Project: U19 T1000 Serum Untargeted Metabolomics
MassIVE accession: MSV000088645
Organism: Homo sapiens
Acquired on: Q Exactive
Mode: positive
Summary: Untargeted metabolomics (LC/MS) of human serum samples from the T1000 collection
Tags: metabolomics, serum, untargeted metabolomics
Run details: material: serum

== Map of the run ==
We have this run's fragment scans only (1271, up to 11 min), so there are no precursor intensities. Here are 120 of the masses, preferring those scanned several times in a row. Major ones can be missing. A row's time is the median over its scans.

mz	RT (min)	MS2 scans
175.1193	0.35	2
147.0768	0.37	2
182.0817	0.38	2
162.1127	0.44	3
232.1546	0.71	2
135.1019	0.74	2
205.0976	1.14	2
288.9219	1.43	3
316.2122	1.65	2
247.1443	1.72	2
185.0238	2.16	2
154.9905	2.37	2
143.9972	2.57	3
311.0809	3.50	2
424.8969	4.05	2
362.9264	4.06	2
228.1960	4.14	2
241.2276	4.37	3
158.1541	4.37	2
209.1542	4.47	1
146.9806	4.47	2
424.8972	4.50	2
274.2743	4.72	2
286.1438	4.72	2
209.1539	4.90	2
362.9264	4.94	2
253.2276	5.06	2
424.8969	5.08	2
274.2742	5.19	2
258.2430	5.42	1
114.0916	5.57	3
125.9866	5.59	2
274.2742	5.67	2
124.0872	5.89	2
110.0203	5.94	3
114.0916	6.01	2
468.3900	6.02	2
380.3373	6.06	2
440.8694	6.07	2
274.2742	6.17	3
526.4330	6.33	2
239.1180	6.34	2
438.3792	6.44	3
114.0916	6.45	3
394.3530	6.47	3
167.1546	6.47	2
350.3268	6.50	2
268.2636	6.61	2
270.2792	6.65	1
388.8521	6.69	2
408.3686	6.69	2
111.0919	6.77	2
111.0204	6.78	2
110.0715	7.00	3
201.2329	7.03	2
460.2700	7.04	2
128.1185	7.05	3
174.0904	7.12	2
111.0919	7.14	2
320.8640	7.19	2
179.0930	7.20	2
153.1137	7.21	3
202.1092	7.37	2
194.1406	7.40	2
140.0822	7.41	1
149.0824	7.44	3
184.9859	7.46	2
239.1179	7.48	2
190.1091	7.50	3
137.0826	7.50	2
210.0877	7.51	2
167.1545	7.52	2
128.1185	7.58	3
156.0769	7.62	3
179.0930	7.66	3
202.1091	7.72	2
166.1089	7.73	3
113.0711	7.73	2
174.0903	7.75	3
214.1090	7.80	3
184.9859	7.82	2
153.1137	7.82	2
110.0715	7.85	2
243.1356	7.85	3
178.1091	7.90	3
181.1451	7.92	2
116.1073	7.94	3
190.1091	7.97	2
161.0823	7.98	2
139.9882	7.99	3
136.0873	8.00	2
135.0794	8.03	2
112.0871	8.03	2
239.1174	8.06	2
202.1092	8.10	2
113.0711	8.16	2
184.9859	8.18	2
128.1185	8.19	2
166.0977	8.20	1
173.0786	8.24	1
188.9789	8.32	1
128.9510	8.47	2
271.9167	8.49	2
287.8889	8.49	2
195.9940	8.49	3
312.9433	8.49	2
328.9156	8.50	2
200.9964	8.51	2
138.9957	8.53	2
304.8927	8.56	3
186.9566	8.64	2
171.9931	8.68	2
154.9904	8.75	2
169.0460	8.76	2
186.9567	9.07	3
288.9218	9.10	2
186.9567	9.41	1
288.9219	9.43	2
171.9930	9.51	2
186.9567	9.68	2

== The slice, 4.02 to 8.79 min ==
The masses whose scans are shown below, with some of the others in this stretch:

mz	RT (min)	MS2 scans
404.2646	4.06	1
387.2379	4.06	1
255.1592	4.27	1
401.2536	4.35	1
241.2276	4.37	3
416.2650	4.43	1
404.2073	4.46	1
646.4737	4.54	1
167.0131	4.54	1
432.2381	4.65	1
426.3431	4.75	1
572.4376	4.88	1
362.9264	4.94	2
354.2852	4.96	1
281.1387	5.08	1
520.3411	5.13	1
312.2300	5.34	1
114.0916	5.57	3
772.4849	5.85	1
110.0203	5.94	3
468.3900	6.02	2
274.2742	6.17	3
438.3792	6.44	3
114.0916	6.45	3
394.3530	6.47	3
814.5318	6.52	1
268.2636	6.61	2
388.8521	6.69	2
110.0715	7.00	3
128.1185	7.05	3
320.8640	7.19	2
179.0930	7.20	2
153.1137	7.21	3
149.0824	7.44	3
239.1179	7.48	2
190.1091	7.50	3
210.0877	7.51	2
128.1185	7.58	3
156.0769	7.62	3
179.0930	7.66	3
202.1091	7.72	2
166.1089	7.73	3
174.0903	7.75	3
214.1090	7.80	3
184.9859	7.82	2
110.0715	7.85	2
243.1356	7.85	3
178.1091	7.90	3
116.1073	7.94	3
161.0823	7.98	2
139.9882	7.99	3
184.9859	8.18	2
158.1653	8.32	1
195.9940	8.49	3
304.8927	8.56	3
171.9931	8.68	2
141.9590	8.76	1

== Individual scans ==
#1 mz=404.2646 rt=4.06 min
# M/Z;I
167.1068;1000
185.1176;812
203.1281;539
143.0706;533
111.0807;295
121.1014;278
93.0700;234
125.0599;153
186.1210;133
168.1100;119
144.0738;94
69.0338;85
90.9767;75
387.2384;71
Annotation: Fragment formulas: 203.1281 C10H19O4+, 185.1176 C10H17O3+, 167.1068 C10H15O2+. Putatively 2-[5-[2-[2-[5-(2-hydroxypropyl)oxolan-2-yl]propanoyloxy]propyl]oxolan-2-yl]propanoic acid (C20H34O7, [M+NH4]+): CC(O)CC1CCC(C(C)C(=O)OC(C)CC2CCC(C(C)C(=O)O)O2)O1

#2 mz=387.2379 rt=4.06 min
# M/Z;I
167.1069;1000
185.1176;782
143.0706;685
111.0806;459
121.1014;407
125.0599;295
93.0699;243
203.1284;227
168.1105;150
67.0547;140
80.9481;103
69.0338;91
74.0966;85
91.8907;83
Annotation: Appears at about the same time as scan 1, and together they fit one molecule, C20H34O7, as [M+NH4]+ there and [M+H]+ here. Assigned ions: 185.1176 C10H17O3+, 167.1069 C10H15O2+, 143.0706 C7H11O3+, 125.0599 C7H9O2+, 121.1014 C9H13+, 111.0806 C7H11O+. Tentative: 2-[5-[2-[2-[5-(2-hydroxypropyl)oxolan-2-yl]propanoyloxy]propyl]oxolan-2-yl]propanoic acid (C20H34O7, [M+H]+), CC(O)CC1CCC(C(C)C(=O)OC(C)CC2CCC(C(C)C(=O)O)O2)O1, or a close isomer.

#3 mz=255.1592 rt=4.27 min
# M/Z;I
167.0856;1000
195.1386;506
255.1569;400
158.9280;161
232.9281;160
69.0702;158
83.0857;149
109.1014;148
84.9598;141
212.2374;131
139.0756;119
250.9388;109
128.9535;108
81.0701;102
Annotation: Losses from the precursor: C2H4O2 to 195.1386, C6H10O4 to 109.1014. Best ion formula, uncertain: C14H23O4+. This spectrum alone may not be enough to confirm it.

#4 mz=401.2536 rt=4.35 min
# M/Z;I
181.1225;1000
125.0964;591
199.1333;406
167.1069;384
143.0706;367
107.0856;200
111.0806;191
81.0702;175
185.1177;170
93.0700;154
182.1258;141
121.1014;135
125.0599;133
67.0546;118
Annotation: Likely formula C21H36O7 ([M+H]+, ion C21H37O7+). Likely class: Carboxylic acids and derivatives.
Candidates for C21H36O7 [M+H]+, with the chance of each:
Bonactin, CCC(O)CC1CCC(C(C)C(=O)OC(C)CC2CCC(C(C)C(=O)O)O2)O1, p=0.47
Feigrisolide C, CCC(O)CC1CCC(O)C(C)C(=O)OC(C)CC2CCC(O2)C(C)C(=O)O1, p=0.16
homononactyl nonactate, CCC(CC1CCC(C(C)C(=O)O)O1)OC(=O)C(C)C1CCC(CC(C)O)O1, p=0.11
not listed, p=0.26

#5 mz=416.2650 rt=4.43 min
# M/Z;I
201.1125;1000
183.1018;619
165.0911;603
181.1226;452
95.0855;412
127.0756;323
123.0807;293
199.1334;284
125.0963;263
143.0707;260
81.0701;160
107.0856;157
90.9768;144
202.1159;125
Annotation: Assigned product ions: 201.1125 C10H17O4+, 183.1018 C10H15O3+. Level 3: C21H34O7 | [M+NH4]+ | 2-[5-[2-[2-[5-(2-oxopropyl)oxolan-2-yl]propanoyloxy]butyl]oxolan-2-yl]propanoic acid or isomer | CCC(CC1CCC(C(C)C(=O)O)O1)OC(=O)C(C)C1CCC(CC(C)=O)O1

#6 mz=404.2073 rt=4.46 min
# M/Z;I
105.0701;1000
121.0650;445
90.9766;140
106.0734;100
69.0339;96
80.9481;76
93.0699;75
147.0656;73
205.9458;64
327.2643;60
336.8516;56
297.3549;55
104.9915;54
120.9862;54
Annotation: Peaks explained: 121.0650 C8H9O+, 105.0701 C8H9+, 93.0699 C7H9+, 69.0339 C4H5O+. Tentatively Cc1ccc(C2OC3COC(c4ccc(C)cc4)OC3C(C(O)CO)O2)cc1 (C22H26O6, [M+NH4]+).
Candidates for C22H26O6 [M+NH4]+, with the chance of each:
Cc1ccc(C2OC3COC(c4ccc(C)cc4)OC3C(C(O)CO)O2)cc1, p=0.61
not listed, p=0.39

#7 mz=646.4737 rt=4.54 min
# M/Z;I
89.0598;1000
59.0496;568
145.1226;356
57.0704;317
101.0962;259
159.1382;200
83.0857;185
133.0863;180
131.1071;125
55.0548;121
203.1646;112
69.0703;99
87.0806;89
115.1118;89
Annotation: Assigned product ions: 89.0598 C4H9O2+, 59.0496 C3H7O+. Likely formula C31H64O12 ([M+NH4]+, ion C31H68NO12+).

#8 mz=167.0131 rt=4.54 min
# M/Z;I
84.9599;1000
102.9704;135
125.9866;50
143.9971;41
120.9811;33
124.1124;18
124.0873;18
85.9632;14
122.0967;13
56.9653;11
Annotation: Reads as inorganic or metal-containing ion.

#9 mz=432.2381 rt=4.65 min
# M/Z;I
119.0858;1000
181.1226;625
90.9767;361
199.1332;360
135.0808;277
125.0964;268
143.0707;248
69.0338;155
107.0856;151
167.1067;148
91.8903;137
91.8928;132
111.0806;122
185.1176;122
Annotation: Best ion formula, uncertain: C24H34NO6+.

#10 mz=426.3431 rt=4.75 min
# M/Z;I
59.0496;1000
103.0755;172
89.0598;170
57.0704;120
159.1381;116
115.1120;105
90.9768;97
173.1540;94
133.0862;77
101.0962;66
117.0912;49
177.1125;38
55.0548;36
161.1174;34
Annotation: Likely formula C21H44O7 ([M+NH4]+, ion C21H48NO7+).

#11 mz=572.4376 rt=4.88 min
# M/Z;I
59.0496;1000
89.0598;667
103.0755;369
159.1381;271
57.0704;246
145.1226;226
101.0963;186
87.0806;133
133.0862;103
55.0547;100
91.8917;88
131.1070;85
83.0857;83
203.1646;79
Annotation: Fragments: 159.1381 C9H19O2+, 145.1226 C8H17O2+, 103.0755 C5H11O2+, 89.0598 C4H9O2+, 59.0496 C3H7O+, 57.0704 C4H9+. Likely formula C28H58O10 ([M+NH4]+, ion C28H62NO10+). Likely class: Organooxygen compounds.

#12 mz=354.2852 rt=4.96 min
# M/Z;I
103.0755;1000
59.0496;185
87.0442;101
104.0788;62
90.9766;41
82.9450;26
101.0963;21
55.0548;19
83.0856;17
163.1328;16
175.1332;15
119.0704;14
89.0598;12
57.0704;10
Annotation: Likely formula C17H36O6 ([M+NH4]+, ion C17H40NO6+).
Candidates for C17H36O6 [M+NH4]+, with the chance of each:
CCCCOCCOCCOCOCCOCCOCCCC, p=0.42
not listed, p=0.58

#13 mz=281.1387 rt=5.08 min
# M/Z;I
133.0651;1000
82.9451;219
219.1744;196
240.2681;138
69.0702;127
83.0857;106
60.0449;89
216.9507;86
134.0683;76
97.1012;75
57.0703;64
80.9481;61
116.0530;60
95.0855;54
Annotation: Fragments: 133.0651 C9H9O+, 83.0857 C6H11+, 69.0702 C5H9+. Likely formula C15H20O5 ([M+H]+, ion C15H21O5+).

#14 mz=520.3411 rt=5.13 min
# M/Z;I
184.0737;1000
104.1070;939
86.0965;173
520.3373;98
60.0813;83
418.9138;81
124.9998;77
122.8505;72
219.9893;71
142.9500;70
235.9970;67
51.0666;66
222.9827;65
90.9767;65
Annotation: Fragments are those of a lysophosphatidylcholine. Mass fits LPC 18:2, C26H50NO7P, as [M+H]+.

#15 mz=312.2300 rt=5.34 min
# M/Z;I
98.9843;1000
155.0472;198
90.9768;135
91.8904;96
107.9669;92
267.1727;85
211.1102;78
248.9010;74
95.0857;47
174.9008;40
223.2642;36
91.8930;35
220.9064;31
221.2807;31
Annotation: The ion is C16H35KNO2+. Another ion of the same compound would help confirm this.

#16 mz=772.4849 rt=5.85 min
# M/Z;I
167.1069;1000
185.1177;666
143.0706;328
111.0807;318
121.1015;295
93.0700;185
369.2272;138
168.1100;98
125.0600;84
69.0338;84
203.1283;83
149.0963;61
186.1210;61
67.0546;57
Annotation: Fragments: 185.1177 C10H17O3+, 167.1069 C10H15O2+. Likely formula C40H66O13 ([M+NH4]+, ion C40H70NO13+).
Candidates for C40H66O13 [M+NH4]+, with the chance of each:
CC(O)CC1CCC(C(C)C(=O)OC(C)CC2CCC(C(C)C(=O)OC(C)CC3CCC(C(C)C(=O)OC(C)CC4CCC(C(C)C(=O)O)O4)O3)O2)O1 (in silico), p=0.16
not listed, p=0.84

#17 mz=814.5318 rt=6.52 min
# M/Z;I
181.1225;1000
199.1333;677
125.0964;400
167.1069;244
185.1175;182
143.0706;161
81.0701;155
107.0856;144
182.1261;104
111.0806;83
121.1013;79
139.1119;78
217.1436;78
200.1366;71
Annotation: Fragments: 199.1333 C11H19O3+, 181.1225 C11H17O2+. Tentatively CCC(O)CC1CCC(C(C)C(=O)OC(CC)CC2CCC(C(C)C(=O)OC(C)CC3CCC(C(C)C(=O)OC(CC)CC4CCC(C(C)C(=O)O)O4)O3)O2)O1 or a related isomer (C43H72O13, [M+NH4]+).

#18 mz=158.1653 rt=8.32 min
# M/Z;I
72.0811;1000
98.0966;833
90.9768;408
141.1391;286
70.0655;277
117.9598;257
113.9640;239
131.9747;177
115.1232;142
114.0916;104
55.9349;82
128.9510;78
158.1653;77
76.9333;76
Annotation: Losses from the precursor: NH3 to 141.1391. Likely formula C8H19N3 ([M+H]+, ion C8H20N3+).
Candidates for C8H19N3 [M+H]+, with the chance of each:
1,4,7-Triazacycloundecane, C1CCNCCNCCNC1, p=0.16
1,4,8-triazacycloundecane, C1CNCCCNCCNC1, p=0.04
not listed, p=0.80

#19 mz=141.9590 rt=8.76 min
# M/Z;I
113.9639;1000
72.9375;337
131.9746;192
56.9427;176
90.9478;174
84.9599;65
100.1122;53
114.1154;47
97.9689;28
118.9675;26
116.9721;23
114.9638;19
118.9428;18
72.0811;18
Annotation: Reads as inorganic or metal-containing ion.

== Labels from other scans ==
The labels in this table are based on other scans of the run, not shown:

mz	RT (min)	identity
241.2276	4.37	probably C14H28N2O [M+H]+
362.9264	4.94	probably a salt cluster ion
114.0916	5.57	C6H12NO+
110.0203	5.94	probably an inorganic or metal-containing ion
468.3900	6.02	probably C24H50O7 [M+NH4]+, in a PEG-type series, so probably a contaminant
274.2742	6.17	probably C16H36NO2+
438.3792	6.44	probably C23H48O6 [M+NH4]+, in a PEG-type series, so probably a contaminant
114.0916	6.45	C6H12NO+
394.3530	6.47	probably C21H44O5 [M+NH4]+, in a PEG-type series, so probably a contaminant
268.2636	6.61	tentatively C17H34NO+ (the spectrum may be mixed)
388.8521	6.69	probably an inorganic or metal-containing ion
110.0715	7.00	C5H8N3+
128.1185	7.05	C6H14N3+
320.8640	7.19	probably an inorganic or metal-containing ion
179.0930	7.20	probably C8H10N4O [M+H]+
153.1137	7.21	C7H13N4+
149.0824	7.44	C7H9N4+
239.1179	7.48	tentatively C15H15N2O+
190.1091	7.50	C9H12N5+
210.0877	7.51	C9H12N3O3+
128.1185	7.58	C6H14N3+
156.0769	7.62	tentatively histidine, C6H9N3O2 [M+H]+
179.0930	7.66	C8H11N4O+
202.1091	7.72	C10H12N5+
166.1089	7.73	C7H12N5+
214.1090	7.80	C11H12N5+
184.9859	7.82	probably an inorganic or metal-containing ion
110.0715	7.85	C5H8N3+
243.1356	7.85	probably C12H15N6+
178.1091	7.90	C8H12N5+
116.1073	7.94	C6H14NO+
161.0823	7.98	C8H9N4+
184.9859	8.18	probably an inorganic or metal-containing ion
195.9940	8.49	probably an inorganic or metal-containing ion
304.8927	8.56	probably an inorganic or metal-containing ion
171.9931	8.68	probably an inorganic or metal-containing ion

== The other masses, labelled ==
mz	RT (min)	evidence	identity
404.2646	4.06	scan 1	putatively 2-[5-[2-[2-[5-(2-hydroxypropyl)oxolan-2-yl]propanoyloxy]propyl]oxolan-2-yl]propanoic acid, C20H34O7 [M+NH4]+
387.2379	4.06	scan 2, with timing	probably [M+H]+ of the molecule that gives 404.2646 (C20H34O7)
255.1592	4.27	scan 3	tentatively C14H23O4+
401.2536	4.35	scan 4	probably C21H36O7 [M+H]+
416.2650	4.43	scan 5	tentatively 2-[5-[2-[2-[5-(2-oxopropyl)oxolan-2-yl]propanoyloxy]butyl]oxolan-2-yl]propanoic acid or an isomer, C21H34O7 [M+NH4]+
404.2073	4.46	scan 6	tentatively Cc1ccc(C2OC3COC(c4ccc(C)cc4)OC3C(C(O)CO)O2)cc1, C22H26O6 [M+NH4]+
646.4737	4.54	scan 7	probably C31H64O12 [M+NH4]+
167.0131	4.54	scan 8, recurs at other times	probably an inorganic or metal-containing ion (perhaps background, or a peak's tail)
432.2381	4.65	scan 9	tentatively C24H34NO6+
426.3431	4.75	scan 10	probably C21H44O7 [M+NH4]+
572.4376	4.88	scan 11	probably C28H58O10 [M+NH4]+
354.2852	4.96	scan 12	probably C17H36O6 [M+NH4]+
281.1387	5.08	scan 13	probably C15H20O5 [M+H]+
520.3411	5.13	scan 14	LPC 18:2, C26H50NO7P [M+H]+
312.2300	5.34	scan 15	probably C16H35KNO2+
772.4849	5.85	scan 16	probably C40H66O13 [M+NH4]+
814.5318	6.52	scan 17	tentatively CCC(O)CC1CCC(C(C)C(=O)OC(CC)CC2CCC(C(C)C(=O)OC(C)CC3CCC(C(C)C(=O)OC(CC)CC4CCC(C(C)C(=O)O)O4)O3)O2)O1 or an isomer, C43H72O13 [M+NH4]+
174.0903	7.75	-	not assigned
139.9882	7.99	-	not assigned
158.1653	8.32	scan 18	probably C8H19N3 [M+H]+
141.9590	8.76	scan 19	probably an inorganic or metal-containing ion

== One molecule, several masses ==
- At 4.06 min, 2 masses probably come from one molecule, putatively 2-[5-[2-[2-[5-(2-hydroxypropyl)oxolan-2-yl]propanoyloxy]propyl]oxolan-2-yl]propanoic acid (C20H34O7): 404.2646 [M+NH4]+ and 387.2379 [M+H]+.